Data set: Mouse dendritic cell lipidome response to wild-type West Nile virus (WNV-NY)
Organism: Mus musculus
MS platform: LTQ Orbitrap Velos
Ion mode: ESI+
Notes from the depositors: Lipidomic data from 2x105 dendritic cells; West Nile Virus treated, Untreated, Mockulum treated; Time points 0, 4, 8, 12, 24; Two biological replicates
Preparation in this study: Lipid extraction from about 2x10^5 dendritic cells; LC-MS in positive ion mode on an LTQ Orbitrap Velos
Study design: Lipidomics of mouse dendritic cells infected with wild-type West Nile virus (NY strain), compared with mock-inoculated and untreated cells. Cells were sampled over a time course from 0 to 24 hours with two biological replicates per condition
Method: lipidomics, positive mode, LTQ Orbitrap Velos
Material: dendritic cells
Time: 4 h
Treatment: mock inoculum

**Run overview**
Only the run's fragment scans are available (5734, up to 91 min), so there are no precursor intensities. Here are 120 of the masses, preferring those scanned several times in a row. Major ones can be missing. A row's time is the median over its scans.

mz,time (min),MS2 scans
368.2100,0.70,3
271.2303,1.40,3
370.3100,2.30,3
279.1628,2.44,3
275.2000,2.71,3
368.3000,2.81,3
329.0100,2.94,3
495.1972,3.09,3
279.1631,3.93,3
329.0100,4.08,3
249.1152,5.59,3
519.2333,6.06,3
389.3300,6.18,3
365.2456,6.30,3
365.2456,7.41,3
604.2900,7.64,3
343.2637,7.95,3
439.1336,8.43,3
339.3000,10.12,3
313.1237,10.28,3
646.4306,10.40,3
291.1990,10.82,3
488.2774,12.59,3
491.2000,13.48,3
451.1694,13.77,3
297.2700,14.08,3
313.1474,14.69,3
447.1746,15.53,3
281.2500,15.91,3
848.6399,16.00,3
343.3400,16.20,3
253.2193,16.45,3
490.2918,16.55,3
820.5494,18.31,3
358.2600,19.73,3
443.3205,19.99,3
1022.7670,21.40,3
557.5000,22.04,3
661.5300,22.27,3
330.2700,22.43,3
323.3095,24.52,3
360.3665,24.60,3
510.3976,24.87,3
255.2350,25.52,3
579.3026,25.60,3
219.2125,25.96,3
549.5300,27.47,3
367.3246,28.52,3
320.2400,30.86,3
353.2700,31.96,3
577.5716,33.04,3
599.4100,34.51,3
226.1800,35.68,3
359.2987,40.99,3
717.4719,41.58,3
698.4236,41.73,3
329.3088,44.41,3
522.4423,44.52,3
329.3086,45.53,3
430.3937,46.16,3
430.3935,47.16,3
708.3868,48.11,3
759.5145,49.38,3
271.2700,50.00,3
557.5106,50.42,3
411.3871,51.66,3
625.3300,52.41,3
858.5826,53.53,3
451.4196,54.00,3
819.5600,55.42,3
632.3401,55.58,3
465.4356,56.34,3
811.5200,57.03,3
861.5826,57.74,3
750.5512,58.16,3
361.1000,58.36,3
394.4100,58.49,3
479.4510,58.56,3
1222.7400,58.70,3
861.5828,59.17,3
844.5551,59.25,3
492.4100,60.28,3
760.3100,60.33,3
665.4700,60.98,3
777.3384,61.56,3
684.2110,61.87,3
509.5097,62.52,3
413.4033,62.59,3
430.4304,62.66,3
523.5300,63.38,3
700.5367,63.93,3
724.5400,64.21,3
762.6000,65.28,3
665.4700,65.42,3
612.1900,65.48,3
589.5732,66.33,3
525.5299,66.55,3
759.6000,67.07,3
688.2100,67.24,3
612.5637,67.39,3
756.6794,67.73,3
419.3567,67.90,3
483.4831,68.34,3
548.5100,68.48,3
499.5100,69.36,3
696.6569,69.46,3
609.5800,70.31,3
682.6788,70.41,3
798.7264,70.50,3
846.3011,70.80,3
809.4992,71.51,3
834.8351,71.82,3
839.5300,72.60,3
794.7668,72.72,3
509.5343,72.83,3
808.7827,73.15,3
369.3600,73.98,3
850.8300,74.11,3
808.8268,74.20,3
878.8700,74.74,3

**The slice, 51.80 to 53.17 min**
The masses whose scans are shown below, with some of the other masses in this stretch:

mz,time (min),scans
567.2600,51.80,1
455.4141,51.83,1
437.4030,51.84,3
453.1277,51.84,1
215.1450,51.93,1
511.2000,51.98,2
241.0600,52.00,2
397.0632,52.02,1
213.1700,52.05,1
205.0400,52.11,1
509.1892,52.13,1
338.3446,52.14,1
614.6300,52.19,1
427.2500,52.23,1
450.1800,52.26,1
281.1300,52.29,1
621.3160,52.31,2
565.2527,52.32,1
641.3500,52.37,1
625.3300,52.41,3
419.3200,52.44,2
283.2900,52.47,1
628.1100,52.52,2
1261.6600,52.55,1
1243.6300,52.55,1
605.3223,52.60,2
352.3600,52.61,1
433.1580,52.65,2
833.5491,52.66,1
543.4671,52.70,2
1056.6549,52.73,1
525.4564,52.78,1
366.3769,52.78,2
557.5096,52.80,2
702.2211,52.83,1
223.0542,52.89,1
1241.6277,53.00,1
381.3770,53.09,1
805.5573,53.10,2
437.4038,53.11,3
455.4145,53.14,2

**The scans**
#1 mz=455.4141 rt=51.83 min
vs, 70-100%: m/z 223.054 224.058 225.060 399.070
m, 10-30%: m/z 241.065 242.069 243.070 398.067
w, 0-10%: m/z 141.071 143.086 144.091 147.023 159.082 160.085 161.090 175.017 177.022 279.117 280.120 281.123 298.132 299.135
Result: Ion formula probably C28H55O4+. Another ion of the same compound would help confirm this. Much of the strong signal is not assigned to this ion.

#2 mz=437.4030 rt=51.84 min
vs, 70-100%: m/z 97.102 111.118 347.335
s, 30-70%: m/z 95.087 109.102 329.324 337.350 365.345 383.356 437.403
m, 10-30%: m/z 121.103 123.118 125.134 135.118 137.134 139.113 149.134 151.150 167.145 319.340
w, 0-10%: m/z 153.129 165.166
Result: Ion formula probably C28H53O3+.
Fragment ions:
95.087: C7H11+
97.102: C7H13+
109.102: C8H13+
111.118: C8H15+
121.103: C9H13+
123.118: C9H15+
125.134: C9H17+
135.118: C10H15+
137.134: C10H17+
139.113: C9H15O+
149.134: C11H17+
151.150: C11H19+
153.129: C10H17O+
165.166: C12H21+
167.145: C11H19O+
319.340: C23H43+
337.350: C23H45O+
347.335: C24H43O+
365.345: C24H45O2+
383.356: C24H47O3+
437.403: C28H53O3+ (precursor)

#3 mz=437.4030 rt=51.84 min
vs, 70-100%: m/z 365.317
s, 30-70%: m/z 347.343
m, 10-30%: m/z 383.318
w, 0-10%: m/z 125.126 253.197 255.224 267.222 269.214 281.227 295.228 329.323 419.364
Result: Ion formula probably C28H53O3+. A better scan would help confirm this. Much of the strong signal is not assigned to this ion.

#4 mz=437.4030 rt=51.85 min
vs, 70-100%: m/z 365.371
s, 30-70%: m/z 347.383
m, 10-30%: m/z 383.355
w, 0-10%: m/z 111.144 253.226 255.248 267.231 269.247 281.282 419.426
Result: Ion formula probably C28H53O3+. A better scan would help confirm this. Much of the strong signal is not assigned to this ion.

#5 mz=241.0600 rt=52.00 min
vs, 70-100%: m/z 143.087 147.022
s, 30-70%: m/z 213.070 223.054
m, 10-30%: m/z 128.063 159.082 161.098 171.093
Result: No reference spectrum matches. Formula: undetermined.

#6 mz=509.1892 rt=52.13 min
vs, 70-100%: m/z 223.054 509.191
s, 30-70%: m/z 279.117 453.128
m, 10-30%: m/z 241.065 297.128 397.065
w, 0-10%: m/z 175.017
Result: Reads as metal adduct ion.

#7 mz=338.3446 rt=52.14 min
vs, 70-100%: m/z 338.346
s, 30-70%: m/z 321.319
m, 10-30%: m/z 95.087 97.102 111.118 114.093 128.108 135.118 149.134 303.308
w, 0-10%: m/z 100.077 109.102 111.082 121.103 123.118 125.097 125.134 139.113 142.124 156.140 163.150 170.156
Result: Ion C22H44NO+, likely [M+H]+ of C22H43NO; structure open. Class: Fatty Acyls.
Fragment ions:
95.087: C7H11+
97.102: C7H13+
100.077: C5H10NO+
109.102: C8H13+
111.082: C7H11O+
111.118: C8H15+
114.093: C6H12NO+
121.103: C9H13+
123.118: C9H15+
125.097: C8H13O+
125.134: C9H17+
128.108: C7H14NO+
135.118: C10H15+
139.113: C9H15O+
142.124: C8H16NO+
149.134: C11H17+
156.140: C9H18NO+
163.150: C12H19+
170.156: C10H20NO+
303.308: C22H39+
321.319: C22H41O+
338.346: C22H44NO+ (precursor)

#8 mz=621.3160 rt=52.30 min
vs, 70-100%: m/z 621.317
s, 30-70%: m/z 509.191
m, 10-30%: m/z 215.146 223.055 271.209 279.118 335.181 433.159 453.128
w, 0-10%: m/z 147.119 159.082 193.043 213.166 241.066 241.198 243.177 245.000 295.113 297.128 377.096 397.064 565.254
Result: Ion C33H51O7P2+, likely [M+H]+ of C33H50O7P2; structure open. Class: Benzene and substituted derivatives.
Fragment ions:
147.119: C11H15+
159.082: C11H11O+
213.166: C16H21+
215.146: C15H19O+
223.055: C11H12O3P+
241.198: C18H25+
243.177: C17H23O+
245.000: C5H11O7P2+
271.209: C19H27O+
279.118: C15H20O3P+
297.128: C15H22O4P+
377.096: C15H23O7P2+
397.064: C17H19O7P2+
433.159: C19H31O7P2+
453.128: C21H27O7P2+
509.191: C25H35O7P2+
565.254: C29H43O7P2+
621.317: C33H51O7P2+ (precursor)

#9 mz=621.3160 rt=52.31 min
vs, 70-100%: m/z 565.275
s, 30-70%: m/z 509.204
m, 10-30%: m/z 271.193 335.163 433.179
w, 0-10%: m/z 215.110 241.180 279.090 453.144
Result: Ion formula C33H51O7P2+; adduct and structure open. A better scan would help confirm this. Much of the strong signal is not assigned to this ion.

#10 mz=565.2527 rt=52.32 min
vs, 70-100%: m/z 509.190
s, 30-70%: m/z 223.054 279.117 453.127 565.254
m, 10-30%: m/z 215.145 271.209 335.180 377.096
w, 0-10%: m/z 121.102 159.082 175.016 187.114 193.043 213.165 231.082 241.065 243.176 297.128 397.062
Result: Ion formula probably C29H43O7P2+.
Fragment ions:
159.082: C11H11O+
213.165: C16H21+
215.145: C15H19O+
223.054: C11H12O3P+
241.065: C11H14O4P+
243.176: C17H23O+
271.209: C19H27O+
279.117: C15H20O3P+
297.128: C15H22O4P+
377.096: C15H23O7P2+
397.062: C17H19O7P2+
453.127: C21H27O7P2+
509.190: C25H35O7P2+
565.254: C29H43O7P2+ (precursor)

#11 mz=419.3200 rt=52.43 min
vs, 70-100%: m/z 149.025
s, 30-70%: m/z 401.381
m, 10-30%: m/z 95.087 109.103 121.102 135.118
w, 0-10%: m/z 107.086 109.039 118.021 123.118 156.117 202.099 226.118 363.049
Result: Ion C26H43O4+, likely [M+H]+ of C26H42O4; structure open. Class: Benzene and substituted derivatives.
Fragment ions:
95.087: C7H11+
109.103: C8H13+
121.102: C9H13+
123.118: C9H15+
135.118: C10H15+
149.025: C8H5O3+

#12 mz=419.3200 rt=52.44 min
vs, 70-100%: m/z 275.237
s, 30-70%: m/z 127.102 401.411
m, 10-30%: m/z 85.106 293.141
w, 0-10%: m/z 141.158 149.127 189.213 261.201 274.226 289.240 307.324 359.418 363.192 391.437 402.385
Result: Ion formula probably C26H43O4+. Much of the strong signal is not assigned to this ion.

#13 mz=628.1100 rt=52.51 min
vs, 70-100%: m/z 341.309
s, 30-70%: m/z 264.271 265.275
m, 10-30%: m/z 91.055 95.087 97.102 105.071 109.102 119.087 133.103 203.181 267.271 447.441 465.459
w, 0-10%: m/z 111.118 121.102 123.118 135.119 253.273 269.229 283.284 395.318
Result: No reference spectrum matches. Formula: undetermined. Fragments with one fitting formula: 133.103 C10H13+, 123.118 C9H15+, 121.102 C9H13+, 119.087 C9H11+, 111.118 C8H15+, 109.102 C8H13+, 105.071 C8H9+, 97.102 C7H13+, 95.087 C7H11+, 91.055 C7H7+.

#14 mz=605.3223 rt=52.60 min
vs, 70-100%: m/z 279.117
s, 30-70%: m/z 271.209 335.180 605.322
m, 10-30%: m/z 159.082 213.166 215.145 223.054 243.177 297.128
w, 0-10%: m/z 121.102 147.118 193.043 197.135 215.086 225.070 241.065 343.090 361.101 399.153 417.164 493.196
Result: Bis (2,4-di-tert-butylphenyl) pentaerythritol diphosphite, CC(C)(C)c1ccc(OP2OCC3(CO2)COP(Oc2ccc(C(C)(C)C)cc2C(C)(C)C)OC3)c(C(C)(C)C)c1 or a close isomer (C33H50O6P2, [M+H]+). Class: Benzene and substituted derivatives.
Possible structures for C33H50O6P2 [M+H]+ (probability):
Bis (2,4-di-tert-butylphenyl) pentaerythritol diphosphite, CC(C)(C)c1ccc(OP2OCC3(CO2)COP(Oc2ccc(C(C)(C)C)cc2C(C)(C)C)OC3)c(C(C)(C)C)c1 41%
none of these 59%
Fragment ions:
147.118: C11H15+
159.082: C11H11O+
213.166: C16H21+
215.145: C15H19O+
223.054: C11H12O3P+
243.177: C17H23O+
271.209: C19H27O+
279.117: C15H20O3P+
343.090: C15H21O5P2+
361.101: C15H23O6P2+
417.164: C19H31O6P2+
493.196: C25H35O6P2+
605.322: C33H51O6P2+ (precursor)

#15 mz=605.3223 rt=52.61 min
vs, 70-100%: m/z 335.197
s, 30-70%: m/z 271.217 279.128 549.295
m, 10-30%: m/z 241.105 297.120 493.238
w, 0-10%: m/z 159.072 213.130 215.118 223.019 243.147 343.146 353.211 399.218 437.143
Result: [M+H]+ of C33H50O6P2, probably Bis (2,4-di-tert-butylphenyl) pentaerythritol diphosphite, CC(C)(C)c1ccc(OP2OCC3(CO2)COP(Oc2ccc(C(C)(C)C)cc2C(C)(C)C)OC3)c(C(C)(C)C)c1. Class: Benzene and substituted derivatives. A better scan would help confirm this.
Possible structures for C33H50O6P2 [M+H]+ (probability):
Bis (2,4-di-tert-butylphenyl) pentaerythritol diphosphite, CC(C)(C)c1ccc(OP2OCC3(CO2)COP(Oc2ccc(C(C)(C)C)cc2C(C)(C)C)OC3)c(C(C)(C)C)c1 73%
none of these 27%
Fragment ions:
241.105: C19H13+
343.146: C13H29O6P2+
549.295: C30H47O5P2+

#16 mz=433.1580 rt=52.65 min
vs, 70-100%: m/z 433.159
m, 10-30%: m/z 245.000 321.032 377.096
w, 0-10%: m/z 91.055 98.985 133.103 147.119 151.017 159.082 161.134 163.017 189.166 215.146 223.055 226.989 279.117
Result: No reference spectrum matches. Candidate ion formulas, none certain: C19H31O7P2+ 0.26. Precursor loses C4H8 to 377.096. Fragments with one fitting formula: 161.134 C12H17+, 147.119 C11H15+.

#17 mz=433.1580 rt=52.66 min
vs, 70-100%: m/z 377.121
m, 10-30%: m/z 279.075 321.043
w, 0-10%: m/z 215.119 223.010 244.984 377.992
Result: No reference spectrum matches. Candidate ion formulas, none certain: C20H25N4O5S+ 0.22.

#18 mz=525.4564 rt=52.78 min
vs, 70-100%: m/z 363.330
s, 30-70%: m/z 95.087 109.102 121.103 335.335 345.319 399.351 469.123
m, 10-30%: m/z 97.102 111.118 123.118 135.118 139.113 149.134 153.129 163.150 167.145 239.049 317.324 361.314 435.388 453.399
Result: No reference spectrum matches. Formula: undetermined. Fragments with one fitting formula: 163.150 C12H19+, 149.134 C11H17+, 135.118 C10H15+, 123.118 C9H15+, 121.103 C9H13+, 111.118 C8H15+, 109.102 C8H13+, 97.102 C7H13+, 95.087 C7H11+.

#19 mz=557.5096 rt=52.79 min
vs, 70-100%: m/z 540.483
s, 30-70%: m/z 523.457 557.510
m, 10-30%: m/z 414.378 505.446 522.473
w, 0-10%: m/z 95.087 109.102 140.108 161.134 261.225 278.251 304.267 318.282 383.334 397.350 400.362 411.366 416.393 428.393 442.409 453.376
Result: Ion C36H65N2O2+, likely [M+H]+ of C36H64N2O2; structure open.
Fragment ions:
397.350: C28H45O+
414.378: C28H48NO+
428.393: C29H50NO+
522.473: C36H60NO+
540.483: C36H62NO2+
557.510: C36H65N2O2+ (precursor)

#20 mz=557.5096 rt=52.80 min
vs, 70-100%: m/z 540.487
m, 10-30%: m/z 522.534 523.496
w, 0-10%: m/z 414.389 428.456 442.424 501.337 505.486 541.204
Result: Ion formula C36H65N2O2+; adduct and structure open. A better scan would help confirm this.

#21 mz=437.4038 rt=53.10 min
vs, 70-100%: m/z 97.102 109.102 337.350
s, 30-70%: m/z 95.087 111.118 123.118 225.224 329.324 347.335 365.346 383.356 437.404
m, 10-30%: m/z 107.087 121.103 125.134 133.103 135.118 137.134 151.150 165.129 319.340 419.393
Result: Ion formula probably C28H53O3+.
Fragment ions:
95.087: C7H11+
97.102: C7H13+
107.087: C8H11+
109.102: C8H13+
111.118: C8H15+
121.103: C9H13+
123.118: C9H15+
125.134: C9H17+
133.103: C10H13+
135.118: C10H15+
137.134: C10H17+
151.150: C11H19+
165.129: C11H17O+
225.224: C15H29O+
319.340: C23H43+
337.350: C23H45O+
347.335: C24H43O+
365.346: C24H45O2+
383.356: C24H47O3+
419.393: C28H51O2+
437.404: C28H53O3+ (precursor)

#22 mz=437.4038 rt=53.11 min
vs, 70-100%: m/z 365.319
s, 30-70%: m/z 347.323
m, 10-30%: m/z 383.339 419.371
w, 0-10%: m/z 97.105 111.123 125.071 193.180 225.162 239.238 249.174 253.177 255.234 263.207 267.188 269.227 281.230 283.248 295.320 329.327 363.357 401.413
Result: Ion formula probably C28H53O3+. A better scan would help confirm this. Much of the strong signal is not assigned to this ion.

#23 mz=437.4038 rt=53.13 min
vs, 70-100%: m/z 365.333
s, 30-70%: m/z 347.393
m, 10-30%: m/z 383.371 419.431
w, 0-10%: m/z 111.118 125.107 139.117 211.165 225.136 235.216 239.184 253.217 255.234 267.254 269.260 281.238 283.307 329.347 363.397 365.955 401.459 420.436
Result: Ion formula probably C28H53O3+. A better scan would help confirm this. Much of the strong signal is not assigned to this ion.

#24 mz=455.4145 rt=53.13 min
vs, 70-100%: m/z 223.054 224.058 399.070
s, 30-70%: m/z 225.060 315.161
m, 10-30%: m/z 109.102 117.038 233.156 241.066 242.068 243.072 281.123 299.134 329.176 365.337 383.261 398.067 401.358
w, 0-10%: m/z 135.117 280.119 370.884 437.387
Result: Ion formula probably C28H55O4+. Another ion of the same compound would help confirm this.

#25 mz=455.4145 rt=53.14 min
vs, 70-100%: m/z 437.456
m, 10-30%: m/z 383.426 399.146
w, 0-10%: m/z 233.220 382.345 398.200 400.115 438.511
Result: Ion formula probably C28H55O4+. Another ion of the same compound would help confirm this. Much of the strong signal is not assigned to this ion.

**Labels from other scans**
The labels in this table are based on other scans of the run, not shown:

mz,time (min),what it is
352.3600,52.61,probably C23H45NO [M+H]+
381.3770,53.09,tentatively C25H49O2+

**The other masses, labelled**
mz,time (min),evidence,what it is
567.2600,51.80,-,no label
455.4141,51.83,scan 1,tentatively C28H55O4+ (the spectrum may be mixed)
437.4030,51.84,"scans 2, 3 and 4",tentatively C28H53O3+
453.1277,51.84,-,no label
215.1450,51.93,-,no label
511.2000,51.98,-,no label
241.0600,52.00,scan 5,no label
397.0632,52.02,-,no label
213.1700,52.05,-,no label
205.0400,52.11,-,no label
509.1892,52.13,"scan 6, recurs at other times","probably a metal adduct ion (perhaps background, or a peak's tail)"
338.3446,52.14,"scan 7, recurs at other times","probably C22H43NO [M+H]+ (perhaps background, or a peak's tail)"
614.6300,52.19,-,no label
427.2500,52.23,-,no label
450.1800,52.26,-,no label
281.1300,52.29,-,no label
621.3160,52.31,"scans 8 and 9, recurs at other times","probably C33H50O7P2 [M+H]+ (perhaps background, or a peak's tail)"
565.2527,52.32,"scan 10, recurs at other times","tentatively C29H43O7P2+ (perhaps background, or a peak's tail)"
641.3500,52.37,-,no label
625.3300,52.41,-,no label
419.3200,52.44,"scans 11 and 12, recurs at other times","probably C26H42O4 [M+H]+ (perhaps background, or a peak's tail)"
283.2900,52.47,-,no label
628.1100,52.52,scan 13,no label
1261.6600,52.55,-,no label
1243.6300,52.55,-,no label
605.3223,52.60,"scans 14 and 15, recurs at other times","Bis (2,4-di-tert-butylphenyl) pentaerythritol diphosphite or an isomer, C33H50O6P2 [M+H]+, usually a lab contaminant (perhaps background, or a peak's tail)"
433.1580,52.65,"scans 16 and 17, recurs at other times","no label (perhaps background, or a peak's tail)"
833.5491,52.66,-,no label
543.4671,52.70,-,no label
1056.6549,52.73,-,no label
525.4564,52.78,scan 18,no label
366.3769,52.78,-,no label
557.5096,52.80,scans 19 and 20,probably C36H64N2O2 [M+H]+
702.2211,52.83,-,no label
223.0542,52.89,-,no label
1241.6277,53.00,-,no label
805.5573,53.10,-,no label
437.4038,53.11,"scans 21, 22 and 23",tentatively C28H53O3+
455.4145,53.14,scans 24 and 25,tentatively C28H55O4+